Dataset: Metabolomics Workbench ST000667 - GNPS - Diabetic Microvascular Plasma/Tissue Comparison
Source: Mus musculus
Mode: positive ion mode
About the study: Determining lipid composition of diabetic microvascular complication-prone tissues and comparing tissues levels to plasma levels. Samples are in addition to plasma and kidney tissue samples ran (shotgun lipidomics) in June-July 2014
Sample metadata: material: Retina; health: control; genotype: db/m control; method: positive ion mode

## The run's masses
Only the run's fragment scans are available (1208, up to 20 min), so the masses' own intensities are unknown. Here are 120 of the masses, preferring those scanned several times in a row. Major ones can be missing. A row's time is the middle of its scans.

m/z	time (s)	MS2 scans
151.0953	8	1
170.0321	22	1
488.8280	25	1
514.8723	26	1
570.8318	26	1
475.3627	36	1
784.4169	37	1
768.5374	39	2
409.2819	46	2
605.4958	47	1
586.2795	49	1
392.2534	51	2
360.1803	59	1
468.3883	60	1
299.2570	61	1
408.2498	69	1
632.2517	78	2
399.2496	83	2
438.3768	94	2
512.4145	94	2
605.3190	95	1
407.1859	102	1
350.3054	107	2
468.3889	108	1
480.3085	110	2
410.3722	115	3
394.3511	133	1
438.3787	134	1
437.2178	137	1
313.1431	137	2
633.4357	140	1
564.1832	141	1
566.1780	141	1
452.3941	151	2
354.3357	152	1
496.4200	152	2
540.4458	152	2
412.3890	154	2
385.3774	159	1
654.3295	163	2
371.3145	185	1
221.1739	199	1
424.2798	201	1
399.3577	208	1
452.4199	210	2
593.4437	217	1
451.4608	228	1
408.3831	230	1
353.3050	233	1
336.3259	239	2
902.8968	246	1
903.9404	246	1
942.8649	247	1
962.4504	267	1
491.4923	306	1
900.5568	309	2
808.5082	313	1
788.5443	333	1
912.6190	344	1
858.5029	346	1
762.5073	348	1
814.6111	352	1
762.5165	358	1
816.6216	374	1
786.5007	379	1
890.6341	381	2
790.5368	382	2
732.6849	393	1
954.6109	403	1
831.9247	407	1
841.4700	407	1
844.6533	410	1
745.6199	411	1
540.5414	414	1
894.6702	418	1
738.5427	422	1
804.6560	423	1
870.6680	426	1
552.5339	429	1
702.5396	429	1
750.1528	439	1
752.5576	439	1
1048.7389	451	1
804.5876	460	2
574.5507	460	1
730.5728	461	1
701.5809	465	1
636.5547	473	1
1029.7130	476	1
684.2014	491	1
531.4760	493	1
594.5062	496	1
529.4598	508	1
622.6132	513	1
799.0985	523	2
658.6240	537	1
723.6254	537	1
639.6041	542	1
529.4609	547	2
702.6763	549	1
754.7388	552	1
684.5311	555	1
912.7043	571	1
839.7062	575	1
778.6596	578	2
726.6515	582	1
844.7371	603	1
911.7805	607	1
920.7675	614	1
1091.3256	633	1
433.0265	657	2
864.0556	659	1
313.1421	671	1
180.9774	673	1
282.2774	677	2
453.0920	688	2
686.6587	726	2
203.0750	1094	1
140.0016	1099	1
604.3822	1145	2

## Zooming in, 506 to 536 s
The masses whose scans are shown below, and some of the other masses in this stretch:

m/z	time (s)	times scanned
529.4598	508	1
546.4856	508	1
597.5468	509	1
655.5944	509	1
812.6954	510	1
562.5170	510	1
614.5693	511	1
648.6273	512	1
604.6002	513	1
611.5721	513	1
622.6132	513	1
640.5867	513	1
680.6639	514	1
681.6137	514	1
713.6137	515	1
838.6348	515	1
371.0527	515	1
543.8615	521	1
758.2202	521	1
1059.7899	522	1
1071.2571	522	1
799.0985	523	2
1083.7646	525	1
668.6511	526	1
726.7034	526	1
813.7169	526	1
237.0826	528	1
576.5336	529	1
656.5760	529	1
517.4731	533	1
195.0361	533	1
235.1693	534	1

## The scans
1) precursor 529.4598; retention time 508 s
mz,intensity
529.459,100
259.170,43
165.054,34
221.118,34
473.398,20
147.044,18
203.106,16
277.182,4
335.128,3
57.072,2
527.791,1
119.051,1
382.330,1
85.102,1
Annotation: Tentatively CCCCCCCCCCCCCCCCCCOC(=O)C=Cc1cc(C(C)(C)C)c(O)c(C(C)(C)C)c1 or a related isomer (C35H60O3, [M+H]+). Estimated probability 0.68.
Fragment ions: 147.044: C9H7O2+; 165.054: C9H9O3+; 203.106: C13H15O2+; 221.118: C13H17O3+; 259.170: C17H23O2+; 473.398: C31H53O3+ (C4H8 lost); 529.459: C35H61O3+ (precursor)

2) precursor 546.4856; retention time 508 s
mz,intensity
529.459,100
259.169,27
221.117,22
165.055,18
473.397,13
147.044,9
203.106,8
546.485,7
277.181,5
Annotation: Appears at about the same time as scan 1, and together they fit one molecule, C35H60O3, as [M+H]+ there and [M+NH4]+ here. That would make the ion C35H64NO3+.
Fragment ions: 147.044: C9H7O2+; 165.055: C9H9O3+; 203.106: C13H15O2+; 221.117: C13H17O3+; 259.169: C17H23O2+; 277.181: C17H25O3+; 473.397: C31H53O3+ (C4H11N lost); 529.459: C35H61O3+ (NH3 lost); 546.485: C35H64NO3+ (precursor)

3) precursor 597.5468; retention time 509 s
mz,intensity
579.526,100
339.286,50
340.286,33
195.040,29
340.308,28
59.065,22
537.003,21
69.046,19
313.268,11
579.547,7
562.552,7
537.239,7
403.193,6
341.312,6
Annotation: Ion formula C37H73O5+; adduct and structure open. A better scan would help confirm this.

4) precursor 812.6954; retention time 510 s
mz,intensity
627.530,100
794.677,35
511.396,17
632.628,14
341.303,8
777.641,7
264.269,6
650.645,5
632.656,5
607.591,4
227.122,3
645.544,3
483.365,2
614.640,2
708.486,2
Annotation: Tentative composition C48H94NO8+.

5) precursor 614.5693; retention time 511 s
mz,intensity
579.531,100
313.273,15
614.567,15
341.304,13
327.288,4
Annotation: Tentative composition C37H76NO5+.
Fragment ions: 313.273: C19H37O3+; 341.304: C21H41O3+; 579.531: C37H71O4+ (H2O + NH3 lost); 614.567: C37H76NO5+ (precursor)

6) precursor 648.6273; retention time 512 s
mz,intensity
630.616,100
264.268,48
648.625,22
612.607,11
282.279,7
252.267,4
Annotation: The fragments point to ceramide: Cer 18:1;O2/24:1, C42H81NO3, [M+H]+.
Fragment ions: 252.267: C17H34N+; 264.268: C18H34N+; 282.279: C18H36NO+; 612.607: C42H78NO+ (2 H2O lost); 630.616: C42H80NO2+ (H2O lost); 648.625: C42H82NO3+ (precursor)

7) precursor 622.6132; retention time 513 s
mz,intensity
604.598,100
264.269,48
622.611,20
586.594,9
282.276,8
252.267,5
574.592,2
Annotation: Tentative composition C40H80NO3+. This ion alone may not settle the call.

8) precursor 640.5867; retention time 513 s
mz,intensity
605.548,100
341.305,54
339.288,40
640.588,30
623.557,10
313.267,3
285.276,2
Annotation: diacylglycerol; DG 18:0_18:1; C39H74O5; [M+NH4]+.
Fragment ions: 339.288: C21H39O3+; 341.305: C21H41O3+; 605.548: C39H73O4+ (H2O + NH3 lost); 623.557: C39H75O5+ (NH3 lost); 640.588: C39H78NO5+ (precursor)

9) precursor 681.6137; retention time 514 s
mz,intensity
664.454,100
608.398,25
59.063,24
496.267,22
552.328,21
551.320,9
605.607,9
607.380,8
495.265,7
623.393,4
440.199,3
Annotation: Tentative composition C41H81N2O5+. A better scan would help confirm this. Much of the strong signal is not assigned to this ion.

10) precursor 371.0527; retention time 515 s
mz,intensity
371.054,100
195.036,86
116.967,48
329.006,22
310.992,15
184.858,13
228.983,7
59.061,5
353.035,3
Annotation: Reads as metal adduct ion. Estimated probability 0.78.

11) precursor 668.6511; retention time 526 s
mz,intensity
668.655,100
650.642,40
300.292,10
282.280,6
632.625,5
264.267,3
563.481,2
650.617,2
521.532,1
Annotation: Tentatively the lipid Cer 42:0;O3 (C42H85NO4, [M+H]+). Estimated probability 0.65.
Fragment ions: 264.267: C18H34N+; 282.280: C18H36NO+; 650.642: C42H84NO3+ (H2O lost); 668.655: C42H86NO4+ (precursor)

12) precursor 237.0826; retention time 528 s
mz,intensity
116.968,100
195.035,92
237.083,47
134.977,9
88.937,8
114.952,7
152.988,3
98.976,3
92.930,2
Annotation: Reads as inorganic or metal-containing ion. Estimated probability 0.93.

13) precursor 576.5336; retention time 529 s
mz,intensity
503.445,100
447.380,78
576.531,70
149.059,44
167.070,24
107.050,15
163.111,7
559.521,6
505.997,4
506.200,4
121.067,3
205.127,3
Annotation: Tentatively icosyl 3-(3,5-ditert-butyl-4-hydroxyphenyl)propanoate, CCCCCCCCCCCCCCCCCCCCOC(=O)CCc1cc(C(C)(C)C)c(O)c(C(C)(C)C)c1 or a related isomer (C37H66O3, [M+NH4]+). Estimated probability 0.54. Likely class: Fatty Acyls.
Fragment ions: 107.050: C7H7O+; 149.059: C9H9O2+; 163.111: C11H15O+; 167.070: C9H11O3+; 447.380: C29H51O3+ (C8H19N lost); 503.445: C33H59O3+ (C4H11N lost); 576.531: C37H70NO3+ (precursor)

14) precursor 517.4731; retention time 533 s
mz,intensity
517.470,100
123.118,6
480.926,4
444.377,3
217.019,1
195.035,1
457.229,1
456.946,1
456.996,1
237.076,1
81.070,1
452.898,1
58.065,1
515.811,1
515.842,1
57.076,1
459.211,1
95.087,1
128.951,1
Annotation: By mass alone: 81.070 C6H9+, 58.065 C3H8N+.

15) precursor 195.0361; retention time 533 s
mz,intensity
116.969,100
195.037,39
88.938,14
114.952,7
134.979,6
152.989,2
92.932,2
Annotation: Reads as inorganic or metal-containing ion. Estimated probability 0.80.

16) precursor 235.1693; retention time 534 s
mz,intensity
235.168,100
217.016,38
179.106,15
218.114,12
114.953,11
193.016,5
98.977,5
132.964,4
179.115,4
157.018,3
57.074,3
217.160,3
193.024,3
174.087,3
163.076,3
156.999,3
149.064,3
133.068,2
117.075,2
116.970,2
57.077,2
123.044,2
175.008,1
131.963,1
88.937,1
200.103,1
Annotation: C15H23O2+; most likely C15H22O2 as [M+H]+. No structure assigned.

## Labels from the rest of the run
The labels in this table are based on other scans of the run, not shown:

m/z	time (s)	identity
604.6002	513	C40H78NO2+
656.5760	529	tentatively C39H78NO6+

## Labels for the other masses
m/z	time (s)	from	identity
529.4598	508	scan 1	tentatively CCCCCCCCCCCCCCCCCCOC(=O)C=Cc1cc(C(C)(C)C)c(O)c(C(C)(C)C)c1 or an isomer, C35H60O3 [M+H]+, usually a lab contaminant
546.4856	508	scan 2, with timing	probably [M+NH4]+ of the molecule that gives 529.4598 (C35H60O3), usually a lab contaminant
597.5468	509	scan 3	probably C37H73O5+
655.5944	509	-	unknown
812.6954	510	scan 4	tentatively C48H94NO8+
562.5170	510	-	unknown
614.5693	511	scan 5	tentatively C37H76NO5+
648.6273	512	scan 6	Cer 18:1;O2/24:1, C42H81NO3 [M+H]+
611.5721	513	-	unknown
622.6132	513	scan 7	tentatively C40H80NO3+
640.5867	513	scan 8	DG 18:0_18:1, C39H74O5 [M+NH4]+
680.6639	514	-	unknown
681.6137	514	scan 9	tentatively C41H81N2O5+ (the spectrum may be mixed)
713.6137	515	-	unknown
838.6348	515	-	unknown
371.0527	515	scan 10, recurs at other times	probably a metal adduct ion (perhaps background, or a peak's tail)
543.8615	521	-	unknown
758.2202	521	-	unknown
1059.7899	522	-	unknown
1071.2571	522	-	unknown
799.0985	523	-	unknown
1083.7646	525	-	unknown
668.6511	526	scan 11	tentatively Cer 42:0;O3, C42H85NO4 [M+H]+
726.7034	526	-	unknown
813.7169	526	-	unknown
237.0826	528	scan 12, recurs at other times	probably an inorganic or metal-containing ion (perhaps background, or a peak's tail)
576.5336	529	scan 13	tentatively icosyl 3-(3,5-ditert-butyl-4-hydroxyphenyl)propanoate or an isomer, C37H66O3 [M+NH4]+, usually a lab contaminant
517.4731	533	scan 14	unknown
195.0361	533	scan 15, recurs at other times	probably an inorganic or metal-containing ion (perhaps background, or a peak's tail)
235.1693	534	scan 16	probably C15H22O2 [M+H]+

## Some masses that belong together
- At 508 s, 2 masses probably come from one molecule, tentatively CCCCCCCCCCCCCCCCCCOC(=O)C=Cc1cc(C(C)(C)C)c(O)c(C(C)(C)C)c1 or an isomer (C35H60O3), usually a lab contaminant: 529.4598 [M+H]+ and 546.4856 [M+NH4]+.